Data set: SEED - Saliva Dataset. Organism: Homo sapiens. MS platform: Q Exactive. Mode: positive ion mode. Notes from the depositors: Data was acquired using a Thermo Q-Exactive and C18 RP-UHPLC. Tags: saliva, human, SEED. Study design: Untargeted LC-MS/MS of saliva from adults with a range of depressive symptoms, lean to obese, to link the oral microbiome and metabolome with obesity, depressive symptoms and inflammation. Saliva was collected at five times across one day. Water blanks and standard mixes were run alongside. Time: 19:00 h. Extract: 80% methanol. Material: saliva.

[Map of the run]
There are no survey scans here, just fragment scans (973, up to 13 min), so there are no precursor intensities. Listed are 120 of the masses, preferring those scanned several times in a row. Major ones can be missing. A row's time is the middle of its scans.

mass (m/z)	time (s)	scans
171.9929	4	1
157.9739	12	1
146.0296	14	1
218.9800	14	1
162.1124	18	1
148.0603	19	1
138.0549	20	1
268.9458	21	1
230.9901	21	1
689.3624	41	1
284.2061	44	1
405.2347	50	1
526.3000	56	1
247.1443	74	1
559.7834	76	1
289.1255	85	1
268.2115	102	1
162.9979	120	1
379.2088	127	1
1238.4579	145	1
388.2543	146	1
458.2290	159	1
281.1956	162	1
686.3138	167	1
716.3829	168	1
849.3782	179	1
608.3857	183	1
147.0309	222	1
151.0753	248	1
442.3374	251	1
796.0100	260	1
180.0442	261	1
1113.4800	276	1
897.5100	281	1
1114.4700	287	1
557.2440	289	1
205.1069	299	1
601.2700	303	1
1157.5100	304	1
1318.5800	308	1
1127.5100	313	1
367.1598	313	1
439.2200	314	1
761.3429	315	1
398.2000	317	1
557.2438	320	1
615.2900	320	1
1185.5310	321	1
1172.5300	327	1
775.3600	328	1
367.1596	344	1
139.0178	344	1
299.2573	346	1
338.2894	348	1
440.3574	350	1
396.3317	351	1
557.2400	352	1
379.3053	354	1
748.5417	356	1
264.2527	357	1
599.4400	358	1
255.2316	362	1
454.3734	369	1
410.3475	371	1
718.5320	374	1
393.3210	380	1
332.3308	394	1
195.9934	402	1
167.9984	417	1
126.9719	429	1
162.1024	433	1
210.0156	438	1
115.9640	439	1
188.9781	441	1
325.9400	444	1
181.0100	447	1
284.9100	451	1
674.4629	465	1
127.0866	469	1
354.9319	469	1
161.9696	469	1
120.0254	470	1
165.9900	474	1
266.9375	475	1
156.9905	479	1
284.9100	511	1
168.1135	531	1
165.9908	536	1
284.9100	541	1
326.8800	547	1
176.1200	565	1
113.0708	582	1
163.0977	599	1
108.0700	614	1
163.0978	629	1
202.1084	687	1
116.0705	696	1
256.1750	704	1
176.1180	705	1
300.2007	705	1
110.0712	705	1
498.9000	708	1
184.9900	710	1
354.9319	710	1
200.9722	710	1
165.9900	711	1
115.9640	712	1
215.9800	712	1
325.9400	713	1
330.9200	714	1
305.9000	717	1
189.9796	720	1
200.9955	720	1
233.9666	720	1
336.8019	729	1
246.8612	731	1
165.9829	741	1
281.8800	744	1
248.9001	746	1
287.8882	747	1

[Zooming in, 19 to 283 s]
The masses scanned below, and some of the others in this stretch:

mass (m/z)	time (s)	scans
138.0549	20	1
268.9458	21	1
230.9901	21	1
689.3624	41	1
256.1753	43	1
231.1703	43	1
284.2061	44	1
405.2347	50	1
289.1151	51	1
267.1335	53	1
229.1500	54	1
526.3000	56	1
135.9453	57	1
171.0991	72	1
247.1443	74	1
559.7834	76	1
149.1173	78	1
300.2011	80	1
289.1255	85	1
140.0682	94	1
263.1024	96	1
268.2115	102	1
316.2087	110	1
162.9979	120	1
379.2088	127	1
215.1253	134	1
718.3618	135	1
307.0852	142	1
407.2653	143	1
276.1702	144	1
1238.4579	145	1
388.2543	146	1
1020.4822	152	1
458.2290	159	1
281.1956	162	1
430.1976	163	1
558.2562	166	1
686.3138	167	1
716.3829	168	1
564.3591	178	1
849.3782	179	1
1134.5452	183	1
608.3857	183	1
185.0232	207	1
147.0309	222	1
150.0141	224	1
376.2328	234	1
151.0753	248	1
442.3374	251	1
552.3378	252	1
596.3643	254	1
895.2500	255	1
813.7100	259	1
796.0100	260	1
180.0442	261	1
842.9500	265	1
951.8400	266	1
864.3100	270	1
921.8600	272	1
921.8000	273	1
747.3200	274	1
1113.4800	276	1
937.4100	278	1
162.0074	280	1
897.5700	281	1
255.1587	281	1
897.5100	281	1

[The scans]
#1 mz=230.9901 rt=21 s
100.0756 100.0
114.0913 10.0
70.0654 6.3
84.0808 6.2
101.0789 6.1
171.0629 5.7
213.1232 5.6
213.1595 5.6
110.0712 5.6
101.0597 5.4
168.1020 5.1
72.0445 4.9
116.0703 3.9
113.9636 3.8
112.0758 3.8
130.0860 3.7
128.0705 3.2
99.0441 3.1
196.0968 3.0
No confident formula. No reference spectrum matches.

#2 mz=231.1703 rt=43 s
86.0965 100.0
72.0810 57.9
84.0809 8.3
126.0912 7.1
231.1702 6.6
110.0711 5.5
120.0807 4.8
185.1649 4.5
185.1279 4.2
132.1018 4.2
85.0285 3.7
[M+H]+ of C11H22N2O3; a weak lead is ValylIsoleucine, CCC(C)C(NC(=O)C(N)C(C)C)C(=O)O or something close to it. (p = 0.54). Class: Carboxylic acids and derivatives.
Assigned peaks: 72.0810 C4H10N+ | 84.0809 C5H10N+ | 86.0965 C5H12N+ | 120.0807 C8H10N+ | 126.0912 C7H12NO+ | 132.1018 C6H14NO2+ loss of C5H9NO | 185.1279 C9H17N2O2+ loss of C2H6O | 185.1649 C10H21N2O+ loss of CH2O2 | 231.1702 C11H23N2O3+ (precursor)

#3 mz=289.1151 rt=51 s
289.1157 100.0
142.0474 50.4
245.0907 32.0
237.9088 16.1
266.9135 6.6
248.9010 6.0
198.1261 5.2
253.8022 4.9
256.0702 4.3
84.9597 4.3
[M+Na]+ of C13H18N2O4; a weak lead is H-Thr-Phe-OH, CC(O)C(N)C(=O)NC(Cc1ccccc1)C(=O)O or something close to it. (p = 0.61). Class: Carboxylic acids and derivatives. This scan alone may not settle the call.
Assigned peaks: 142.0474 C4H9NNaO3+ | 198.1261 C12H17NNa+ loss of CHNO4 | 245.0907 C11H14N2NaO3+ loss of C2H4O | 289.1157 C13H18N2NaO4+ (precursor)

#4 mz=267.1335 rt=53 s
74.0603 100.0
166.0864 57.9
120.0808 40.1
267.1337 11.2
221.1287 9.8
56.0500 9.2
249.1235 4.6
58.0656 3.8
Elutes with scan 3, and the two masses fit one molecule, C13H18N2O4, as [M+Na]+ there and [M+H]+ here. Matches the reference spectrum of H-Thr-Phe-OH. Formula C13H18N2O4, ion [M+H]+, structure CC(O)C(N)C(=O)NC(Cc1ccccc1)C(=O)O. Class: Carboxylic acids and derivatives.
Assigned peaks: 56.0500 C3H6N+ | 58.0656 C3H8N+ | 74.0603 C3H8NO+ | 120.0808 C8H10N+ phenylalanine immonium | 166.0864 C9H12NO2+ (*NC(Cc1ccccc1)C(=O)O) | 221.1287 C12H17N2O2+ loss of CH2O2 | 249.1235 C13H17N2O3+ loss of H2O | 267.1337 C13H19N2O4+ (precursor)

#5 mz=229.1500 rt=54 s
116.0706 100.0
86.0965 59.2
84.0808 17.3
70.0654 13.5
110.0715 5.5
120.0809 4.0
Low-mass fragments fit 86.0965 C5H12N+, 84.0808 C5H10N+, 70.0654 C4H8N+. Commonly read as 86.0965 (leucine or isoleucine immonium), 84.0808 (lysine or pipecolate immonium), though other structures fit. No confident formula. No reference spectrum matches.

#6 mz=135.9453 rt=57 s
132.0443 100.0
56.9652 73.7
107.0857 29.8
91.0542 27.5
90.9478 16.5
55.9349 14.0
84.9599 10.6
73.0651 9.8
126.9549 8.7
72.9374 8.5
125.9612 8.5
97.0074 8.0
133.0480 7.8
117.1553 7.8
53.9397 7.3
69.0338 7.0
Reads as inorganic or metal-containing ion. This scan alone may not settle the call. (p = 0.78)

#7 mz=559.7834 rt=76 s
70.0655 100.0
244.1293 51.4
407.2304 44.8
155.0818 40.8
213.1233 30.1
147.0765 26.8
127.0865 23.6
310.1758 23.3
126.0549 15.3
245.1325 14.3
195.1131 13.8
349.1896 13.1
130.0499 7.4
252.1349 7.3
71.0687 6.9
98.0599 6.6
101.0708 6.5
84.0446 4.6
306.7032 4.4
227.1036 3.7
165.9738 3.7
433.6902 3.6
Low-mass fragments fit 155.0818 C7H11N2O2+, 147.0765 C5H11N2O3+, 130.0499 C5H8NO3+, 127.0865 C6H11N2O+, 126.0549 C6H8NO2+, 101.0708 C4H9N2O+, 98.0599 C5H8NO+, 70.0655 C4H8N+. Commonly read as 70.0655 (proline immonium), though other structures fit. No confident formula. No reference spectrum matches.

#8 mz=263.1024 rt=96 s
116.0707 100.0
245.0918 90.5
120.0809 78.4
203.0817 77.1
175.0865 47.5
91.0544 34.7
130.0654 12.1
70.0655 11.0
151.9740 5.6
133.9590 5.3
[M+H]+ of C13H14N2O4; a weak lead is O=C(O)CC1NC(=O)C(Cc2ccccc2)NC1=O or something close to it. (p = 0.66). Class: Carboxylic acids and derivatives.
Assigned peaks: 70.0655 C4H8N+ | 91.0544 C7H7+ | 116.0707 C5H10NO2+ | 120.0809 C8H10N+ | 130.0654 C9H8N+ | 175.0865 C10H11N2O+ loss of C3H4O3 | 203.0817 C11H11N2O2+ loss of C2H4O2 | 245.0918 C13H13N2O3+ loss of H2O

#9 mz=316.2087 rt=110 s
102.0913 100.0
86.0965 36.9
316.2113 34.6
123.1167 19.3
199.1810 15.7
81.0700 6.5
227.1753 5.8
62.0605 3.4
Low-mass fragments fit 123.1167 C9H15+, 102.0913 C5H12NO+, 86.0965 C5H12N+, 81.0700 C6H9+. Commonly read as 86.0965 (leucine or isoleucine immonium), though other structures fit. No confident formula. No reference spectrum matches.

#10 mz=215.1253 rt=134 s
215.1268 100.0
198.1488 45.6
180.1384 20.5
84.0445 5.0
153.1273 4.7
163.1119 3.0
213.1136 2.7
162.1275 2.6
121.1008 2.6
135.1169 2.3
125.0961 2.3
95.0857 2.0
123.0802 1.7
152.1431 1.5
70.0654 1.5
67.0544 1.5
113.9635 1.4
Ion formula C9H20NaO4+; adduct and structure open. Another ion of the same compound would help confirm this.

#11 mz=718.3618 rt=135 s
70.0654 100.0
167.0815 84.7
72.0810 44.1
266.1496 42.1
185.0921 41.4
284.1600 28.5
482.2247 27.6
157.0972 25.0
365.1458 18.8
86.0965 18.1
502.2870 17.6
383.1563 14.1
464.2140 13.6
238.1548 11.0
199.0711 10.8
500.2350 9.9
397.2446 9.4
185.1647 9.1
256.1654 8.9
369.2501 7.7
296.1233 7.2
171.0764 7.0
C30H52N7O13+; most likely C30H51N7O13 as [M+H]+. No structure assigned. (p = 0.81). Class: Polypeptides.
Assigned peaks: 70.0654 C4H8N+ | 72.0810 C4H10N+ | 86.0965 C5H12N+ | 157.0972 C7H13N2O2+ | 167.0815 C8H11N2O2+ | 171.0764 C7H11N2O3+ | 185.0921 C8H13N2O3+ | 185.1647 C10H21N2O+ | 199.0711 C8H11N2O4+ | 238.1548 C12H20N3O2+ | 256.1654 C12H22N3O3+ | 266.1496 C13H20N3O3+ | 284.1600 C13H22N3O4+ | 296.1233 C13H18N3O5+

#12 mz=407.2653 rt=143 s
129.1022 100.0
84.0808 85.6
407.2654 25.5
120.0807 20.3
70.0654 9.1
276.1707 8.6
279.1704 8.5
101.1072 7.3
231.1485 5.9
[M+H]+ of C21H34N4O4; a weak lead is Lys-Phe-Leu, CC(C)CC(NC(=O)C(Cc1ccccc1)NC(=O)C(N)CCCCN)C(=O)O or something close to it. (p = 0.53). Class: Polypeptides.
Candidates for C21H34N4O4 [M+H]+, with the chance of each: Lys-Phe-Leu, CC(C)CC(NC(=O)C(Cc1ccccc1)NC(=O)C(N)CCCCN)C(=O)O: 8% | Lys-Phe-Ile, CCC(C)C(NC(=O)C(Cc1ccccc1)NC(=O)C(N)CCCCN)C(=O)O: 5% | none of these: 87%
Assigned peaks: 70.0654 C4H8N+ | 84.0808 C5H10N+ | 101.1072 C5H13N2+ | 120.0807 C8H10N+ | 129.1022 C6H13N2O+ | 231.1485 C14H19N2O+ | 276.1707 C15H22N3O2+ | 279.1704 C15H23N2O3+ | 407.2654 C21H35N4O4+ (precursor)

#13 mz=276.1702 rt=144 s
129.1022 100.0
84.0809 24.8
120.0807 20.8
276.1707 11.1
Best ion formula, uncertain: C15H22N3O2+. (p = 0.60). Class: Carboxylic acids and derivatives.
Candidates for C15H23N3O3 [M+H-H2O]+, with the chance of each: phenylalanyllysine, NCCCCC(NC(=O)C(N)Cc1ccccc1)C(=O)O: 7% | Lysylphenylalanine, NCCCCC(N)C(=O)NC(Cc1ccccc1)C(=O)O: 5% | none of these: 88%
Assigned peaks: 84.0809 C5H10N+ | 120.0807 C8H10N+ | 129.1022 C6H13N2O+ | 276.1707 C15H22N3O2+ (precursor)

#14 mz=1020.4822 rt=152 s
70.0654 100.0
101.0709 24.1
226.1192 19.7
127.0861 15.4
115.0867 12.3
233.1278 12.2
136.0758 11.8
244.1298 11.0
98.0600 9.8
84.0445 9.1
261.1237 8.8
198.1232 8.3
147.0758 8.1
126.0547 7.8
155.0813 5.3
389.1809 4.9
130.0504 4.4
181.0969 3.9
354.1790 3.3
Best ion formula, uncertain: C48H66N11O14+. (p = 0.56).
Assigned peaks: 70.0654 C4H8N+ | 84.0445 C4H6NO+ | 98.0600 C5H8NO+ | 101.0709 C4H9N2O+ | 115.0867 C5H11N2O+ | 126.0547 C6H8NO2+ | 127.0861 C6H11N2O+ | 130.0504 C5H8NO3+ | 136.0758 C8H10NO+ | 147.0758 C5H11N2O3+ | 155.0813 C7H11N2O2+ | 198.1232 C9H16N3O2+ | 226.1192 C10H16N3O3+ | 233.1278 C13H17N2O2+ | 261.1237 C14H17N2O3+

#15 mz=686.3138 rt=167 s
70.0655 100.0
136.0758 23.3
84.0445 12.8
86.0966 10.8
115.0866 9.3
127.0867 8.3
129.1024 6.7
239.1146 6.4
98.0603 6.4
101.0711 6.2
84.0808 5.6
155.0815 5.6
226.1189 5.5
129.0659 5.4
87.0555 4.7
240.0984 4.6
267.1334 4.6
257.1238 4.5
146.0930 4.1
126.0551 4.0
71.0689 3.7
Best ion formula, uncertain: C32H44N7O10+. (p = 0.51).
Assigned peaks: 70.0655 C4H8N+ | 84.0445 C4H6NO+ | 84.0808 C5H10N+ | 86.0966 C5H12N+ | 87.0555 C3H7N2O+ | 98.0603 C5H8NO+ | 101.0711 C4H9N2O+ | 115.0866 C5H11N2O+ | 126.0551 C6H8NO2+ | 127.0867 C6H11N2O+ | 129.0659 C5H9N2O2+ | 129.1024 C6H13N2O+ | 136.0758 C8H10NO+ | 146.0930 C5H12N3O2+ | 155.0815 C7H11N2O2+ | 226.1189 C10H16N3O3+ | 239.1146 C10H15N4O3+ | 267.1334 C13H19N2O4+

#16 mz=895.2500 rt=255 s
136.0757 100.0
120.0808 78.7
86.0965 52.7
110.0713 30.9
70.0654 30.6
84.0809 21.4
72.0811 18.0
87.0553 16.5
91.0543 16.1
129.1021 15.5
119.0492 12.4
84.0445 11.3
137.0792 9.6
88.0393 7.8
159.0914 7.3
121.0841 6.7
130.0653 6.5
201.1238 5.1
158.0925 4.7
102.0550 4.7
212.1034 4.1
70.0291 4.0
Low-mass fragments fit 159.0914 C10H11N2+, 136.0757 C8H10NO+, 130.0653 C9H8N+, 129.1021 C6H13N2O+, 120.0808 C8H10N+, 110.0713 C5H8N3+, 91.0543 C7H7+, 88.0393 C3H6NO2+, 87.0553 C3H7N2O+, 86.0965 C5H12N+, 84.0809 C5H10N+, 84.0445 C4H6NO+, 72.0811 C4H10N+, 70.0654 C4H8N+. Commonly read as 136.0757 (tyrosine immonium), 120.0808 (phenylalanine immonium), 110.0713 (histidine immonium), though other structures fit. No confident formula. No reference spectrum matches.

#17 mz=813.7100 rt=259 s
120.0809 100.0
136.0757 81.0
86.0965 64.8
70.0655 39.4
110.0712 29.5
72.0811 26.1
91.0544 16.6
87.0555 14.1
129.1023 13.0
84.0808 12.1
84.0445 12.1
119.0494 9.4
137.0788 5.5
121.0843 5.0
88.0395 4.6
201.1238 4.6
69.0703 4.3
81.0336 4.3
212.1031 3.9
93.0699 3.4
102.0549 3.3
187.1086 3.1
Low-mass fragments fit 136.0757 C8H10NO+, 129.1023 C6H13N2O+, 120.0809 C8H10N+, 110.0712 C5H8N3+, 91.0544 C7H7+, 87.0555 C3H7N2O+, 86.0965 C5H12N+, 84.0808 C5H10N+, 84.0445 C4H6NO+, 72.0811 C4H10N+, 70.0655 C4H8N+. Commonly read as 136.0757 (tyrosine immonium), 120.0809 (phenylalanine immonium), 110.0712 (histidine immonium), though other structures fit. No confident formula. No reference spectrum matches.

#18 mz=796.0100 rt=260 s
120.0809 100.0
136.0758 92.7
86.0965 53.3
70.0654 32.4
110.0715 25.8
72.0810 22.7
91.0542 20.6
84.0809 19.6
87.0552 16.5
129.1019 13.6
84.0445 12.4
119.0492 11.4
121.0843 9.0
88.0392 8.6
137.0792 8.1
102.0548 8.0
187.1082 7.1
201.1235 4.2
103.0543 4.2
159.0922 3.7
Low-mass fragments fit 136.0758 C8H10NO+, 120.0809 C8H10N+, 102.0548 C4H8NO2+, 91.0542 C7H7+, 88.0392 C3H6NO2+, 87.0552 C3H7N2O+, 86.0965 C5H12N+, 84.0809 C5H10N+, 84.0445 C4H6NO+, 72.0810 C4H10N+, 70.0654 C4H8N+. Commonly read as 136.0758 (tyrosine immonium), 120.0809 (phenylalanine immonium), 91.0542 (benzyl or tropylium), though other structures fit. No confident formula. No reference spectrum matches.

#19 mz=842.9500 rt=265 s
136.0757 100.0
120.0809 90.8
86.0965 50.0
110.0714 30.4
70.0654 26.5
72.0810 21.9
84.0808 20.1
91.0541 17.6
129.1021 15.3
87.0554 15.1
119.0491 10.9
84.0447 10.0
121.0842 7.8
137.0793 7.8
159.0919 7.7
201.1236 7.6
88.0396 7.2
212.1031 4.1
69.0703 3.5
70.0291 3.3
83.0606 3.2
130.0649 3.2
Low-mass fragments fit 159.0919 C10H11N2+, 136.0757 C8H10NO+, 120.0809 C8H10N+, 110.0714 C5H8N3+, 91.0541 C7H7+, 88.0396 C3H6NO2+, 87.0554 C3H7N2O+, 86.0965 C5H12N+, 84.0808 C5H10N+, 84.0447 C4H6NO+, 72.0810 C4H10N+, 70.0654 C4H8N+. Commonly read as 136.0757 (tyrosine immonium), 120.0809 (phenylalanine immonium), 110.0714 (histidine immonium), though other structures fit. No confident formula. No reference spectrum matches.

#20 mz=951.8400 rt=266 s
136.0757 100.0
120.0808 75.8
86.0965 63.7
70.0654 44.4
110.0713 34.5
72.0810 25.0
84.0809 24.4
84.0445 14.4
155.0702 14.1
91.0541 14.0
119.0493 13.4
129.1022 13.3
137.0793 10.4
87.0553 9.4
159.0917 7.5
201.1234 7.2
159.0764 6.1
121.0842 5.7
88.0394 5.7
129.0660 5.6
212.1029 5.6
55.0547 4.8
Low-mass fragments fit 159.0917 C10H11N2+, 159.0764 C6H11N2O3+, 155.0702 C8H11O3+, 136.0757 C8H10NO+, 129.1022 C6H13N2O+, 129.0660 C5H9N2O2+, 120.0808 C8H10N+, 110.0713 C5H8N3+, 91.0541 C7H7+, 88.0394 C3H6NO2+, 87.0553 C3H7N2O+, 86.0965 C5H12N+, 84.0809 C5H10N+, 84.0445 C4H6NO+, 72.0810 C4H10N+, 70.0654 C4H8N+. Commonly read as 136.0757 (tyrosine immonium), 120.0808 (phenylalanine immonium), 110.0713 (histidine immonium), though other structures fit. No confident formula. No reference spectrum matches.

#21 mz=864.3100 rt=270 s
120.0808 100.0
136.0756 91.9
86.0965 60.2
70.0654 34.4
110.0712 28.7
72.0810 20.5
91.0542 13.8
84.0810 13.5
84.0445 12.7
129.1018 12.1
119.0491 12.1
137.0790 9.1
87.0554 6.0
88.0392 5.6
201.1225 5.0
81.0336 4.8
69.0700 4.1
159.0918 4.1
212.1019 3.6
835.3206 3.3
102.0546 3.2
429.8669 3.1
Low-mass fragments fit 136.0756 C8H10NO+, 120.0808 C8H10N+, 110.0712 C5H8N3+, 91.0542 C7H7+, 88.0392 C3H6NO2+, 87.0554 C3H7N2O+, 86.0965 C5H12N+, 84.0810 C5H10N+, 84.0445 C4H6NO+, 72.0810 C4H10N+, 70.0654 C4H8N+. Commonly read as 136.0756 (tyrosine immonium), 120.0808 (phenylalanine immonium), 110.0712 (histidine immonium), though other structures fit. No confident formula. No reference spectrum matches.

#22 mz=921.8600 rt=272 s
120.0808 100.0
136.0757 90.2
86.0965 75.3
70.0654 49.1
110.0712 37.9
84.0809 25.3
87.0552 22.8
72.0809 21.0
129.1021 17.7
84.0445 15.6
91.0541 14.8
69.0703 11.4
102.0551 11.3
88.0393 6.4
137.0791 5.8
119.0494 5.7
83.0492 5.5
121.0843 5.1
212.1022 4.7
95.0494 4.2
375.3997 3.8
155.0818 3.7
Low-mass fragments fit 136.0757 C8H10NO+, 120.0808 C8H10N+, 110.0712 C5H8N3+, 102.0551 C4H8NO2+, 91.0541 C7H7+, 88.0393 C3H6NO2+, 87.0552 C3H7N2O+, 86.0965 C5H12N+, 84.0809 C5H10N+, 84.0445 C4H6NO+, 83.0492 C5H7O+, 72.0809 C4H10N+, 70.0654 C4H8N+, 69.0703 C5H9+. Commonly read as 136.0757 (tyrosine immonium), 120.0808 (phenylalanine immonium), 110.0712 (histidine immonium), though other structures fit. No confident formula. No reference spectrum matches.

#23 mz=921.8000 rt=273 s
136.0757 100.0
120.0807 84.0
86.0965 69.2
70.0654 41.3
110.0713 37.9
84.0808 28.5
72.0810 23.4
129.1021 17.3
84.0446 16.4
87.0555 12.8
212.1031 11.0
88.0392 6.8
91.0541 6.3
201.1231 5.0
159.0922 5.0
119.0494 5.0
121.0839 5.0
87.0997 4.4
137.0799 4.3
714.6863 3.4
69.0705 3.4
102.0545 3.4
Low-mass fragments fit 136.0757 C8H10NO+, 120.0807 C8H10N+, 110.0713 C5H8N3+, 91.0541 C7H7+, 88.0392 C3H6NO2+, 87.0555 C3H7N2O+, 86.0965 C5H12N+, 84.0808 C5H10N+, 84.0446 C4H6NO+, 72.0810 C4H10N+, 70.0654 C4H8N+. Commonly read as 136.0757 (tyrosine immonium), 120.0807 (phenylalanine immonium), 110.0713 (histidine immonium), though other structures fit. No confident formula. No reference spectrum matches.

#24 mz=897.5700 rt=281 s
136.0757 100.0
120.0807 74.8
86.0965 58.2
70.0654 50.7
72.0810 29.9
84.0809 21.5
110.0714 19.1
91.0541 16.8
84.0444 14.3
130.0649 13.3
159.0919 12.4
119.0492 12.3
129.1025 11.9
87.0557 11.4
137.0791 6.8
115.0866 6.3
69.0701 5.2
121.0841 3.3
Low-mass fragments fit 159.0919 C10H11N2+, 136.0757 C8H10NO+, 130.0649 C9H8N+, 129.1025 C6H13N2O+, 120.0807 C8H10N+, 115.0866 C5H11N2O+, 110.0714 C5H8N3+, 91.0541 C7H7+, 87.0557 C3H7N2O+, 86.0965 C5H12N+, 84.0809 C5H10N+, 84.0444 C4H6NO+, 72.0810 C4H10N+, 70.0654 C4H8N+, 69.0701 C5H9+. Commonly read as 136.0757 (tyrosine immonium), 120.0807 (phenylalanine immonium), 110.0714 (histidine immonium), though other structures fit. No confident formula. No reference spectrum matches.

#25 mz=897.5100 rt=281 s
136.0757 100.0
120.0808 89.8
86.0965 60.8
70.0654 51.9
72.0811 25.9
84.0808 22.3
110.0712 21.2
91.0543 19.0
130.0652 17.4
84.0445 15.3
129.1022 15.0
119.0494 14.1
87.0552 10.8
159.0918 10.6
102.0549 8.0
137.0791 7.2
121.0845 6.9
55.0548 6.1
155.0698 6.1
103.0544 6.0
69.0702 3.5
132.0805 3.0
Low-mass fragments fit 159.0918 C10H11N2+, 136.0757 C8H10NO+, 130.0652 C9H8N+, 129.1022 C6H13N2O+, 120.0808 C8H10N+, 110.0712 C5H8N3+, 103.0544 C8H7+, 102.0549 C4H8NO2+, 91.0543 C7H7+, 87.0552 C3H7N2O+, 86.0965 C5H12N+, 84.0808 C5H10N+, 84.0445 C4H6NO+, 72.0811 C4H10N+, 70.0654 C4H8N+, 55.0548 C4H7+. Commonly read as 136.0757 (tyrosine immonium), 130.0652 (indole methylene), 120.0808 (phenylalanine immonium), though other structures fit. No confident formula. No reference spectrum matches.

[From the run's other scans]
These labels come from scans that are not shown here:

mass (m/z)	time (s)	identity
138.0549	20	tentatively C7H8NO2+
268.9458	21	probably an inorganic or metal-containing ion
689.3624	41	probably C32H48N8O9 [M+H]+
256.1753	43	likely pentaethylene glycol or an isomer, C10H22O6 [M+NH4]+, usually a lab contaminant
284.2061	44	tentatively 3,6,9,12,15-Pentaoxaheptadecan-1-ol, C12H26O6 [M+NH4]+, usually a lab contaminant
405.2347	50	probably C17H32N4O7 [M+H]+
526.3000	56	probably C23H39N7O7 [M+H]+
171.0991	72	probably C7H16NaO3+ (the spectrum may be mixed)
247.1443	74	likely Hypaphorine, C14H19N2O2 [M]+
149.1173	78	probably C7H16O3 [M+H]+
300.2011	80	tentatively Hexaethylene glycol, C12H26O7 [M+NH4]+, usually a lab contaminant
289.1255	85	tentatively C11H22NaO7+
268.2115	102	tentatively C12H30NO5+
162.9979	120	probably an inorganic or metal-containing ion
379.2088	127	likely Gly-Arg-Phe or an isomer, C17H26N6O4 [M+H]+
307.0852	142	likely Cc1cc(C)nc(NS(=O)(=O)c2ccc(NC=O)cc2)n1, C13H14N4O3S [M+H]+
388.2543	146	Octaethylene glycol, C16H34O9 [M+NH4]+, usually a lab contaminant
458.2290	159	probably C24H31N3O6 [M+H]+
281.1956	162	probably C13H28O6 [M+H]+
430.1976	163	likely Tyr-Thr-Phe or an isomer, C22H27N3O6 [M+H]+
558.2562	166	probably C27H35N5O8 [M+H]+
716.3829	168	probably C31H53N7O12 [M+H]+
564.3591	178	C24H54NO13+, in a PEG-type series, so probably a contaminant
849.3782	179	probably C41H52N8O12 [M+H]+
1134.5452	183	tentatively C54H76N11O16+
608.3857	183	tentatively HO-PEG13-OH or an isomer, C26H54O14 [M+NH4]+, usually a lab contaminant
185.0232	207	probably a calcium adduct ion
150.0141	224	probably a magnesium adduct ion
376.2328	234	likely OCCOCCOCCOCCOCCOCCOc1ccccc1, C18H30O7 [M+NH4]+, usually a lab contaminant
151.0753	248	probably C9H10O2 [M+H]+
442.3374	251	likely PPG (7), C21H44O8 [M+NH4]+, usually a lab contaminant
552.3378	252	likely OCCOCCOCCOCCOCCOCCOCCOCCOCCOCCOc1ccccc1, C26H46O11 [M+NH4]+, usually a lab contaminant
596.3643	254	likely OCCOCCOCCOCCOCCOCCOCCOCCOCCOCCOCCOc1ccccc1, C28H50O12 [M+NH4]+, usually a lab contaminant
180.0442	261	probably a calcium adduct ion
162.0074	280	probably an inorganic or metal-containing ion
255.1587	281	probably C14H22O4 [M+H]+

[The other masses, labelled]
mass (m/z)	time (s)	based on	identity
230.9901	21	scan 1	unknown
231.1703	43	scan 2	tentatively ValylIsoleucine or an isomer, C11H22N2O3 [M+H]+
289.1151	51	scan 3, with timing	probably [M+Na]+ of the molecule that gives 267.1335 (putatively H-Thr-Phe-OH)
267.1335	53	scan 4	putatively H-Thr-Phe-OH, C13H18N2O4 [M+H]+
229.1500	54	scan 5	unknown
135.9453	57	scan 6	probably an inorganic or metal-containing ion
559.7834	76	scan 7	unknown
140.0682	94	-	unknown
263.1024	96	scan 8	tentatively O=C(O)CC1NC(=O)C(Cc2ccccc2)NC1=O or an isomer, C13H14N2O4 [M+H]+
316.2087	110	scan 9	unknown
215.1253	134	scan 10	probably C9H20NaO4+
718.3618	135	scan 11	probably C30H51N7O13 [M+H]+
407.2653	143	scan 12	tentatively Lys-Phe-Leu or an isomer, C21H34N4O4 [M+H]+
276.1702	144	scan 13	tentatively C15H22N3O2+
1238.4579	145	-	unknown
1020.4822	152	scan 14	tentatively C48H66N11O14+
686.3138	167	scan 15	tentatively C32H44N7O10+
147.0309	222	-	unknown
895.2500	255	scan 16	unknown
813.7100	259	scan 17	unknown
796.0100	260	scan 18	unknown
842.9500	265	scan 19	unknown
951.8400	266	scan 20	unknown
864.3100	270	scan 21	unknown
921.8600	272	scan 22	unknown
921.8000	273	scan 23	unknown
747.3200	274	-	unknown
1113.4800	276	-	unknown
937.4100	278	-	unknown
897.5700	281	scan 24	unknown
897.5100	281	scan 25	unknown

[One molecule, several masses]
- At 53 s, 2 masses probably come from one molecule, putatively H-Thr-Phe-OH (C13H18N2O4): 267.1335 [M+H]+ and 289.1151 [M+Na]+.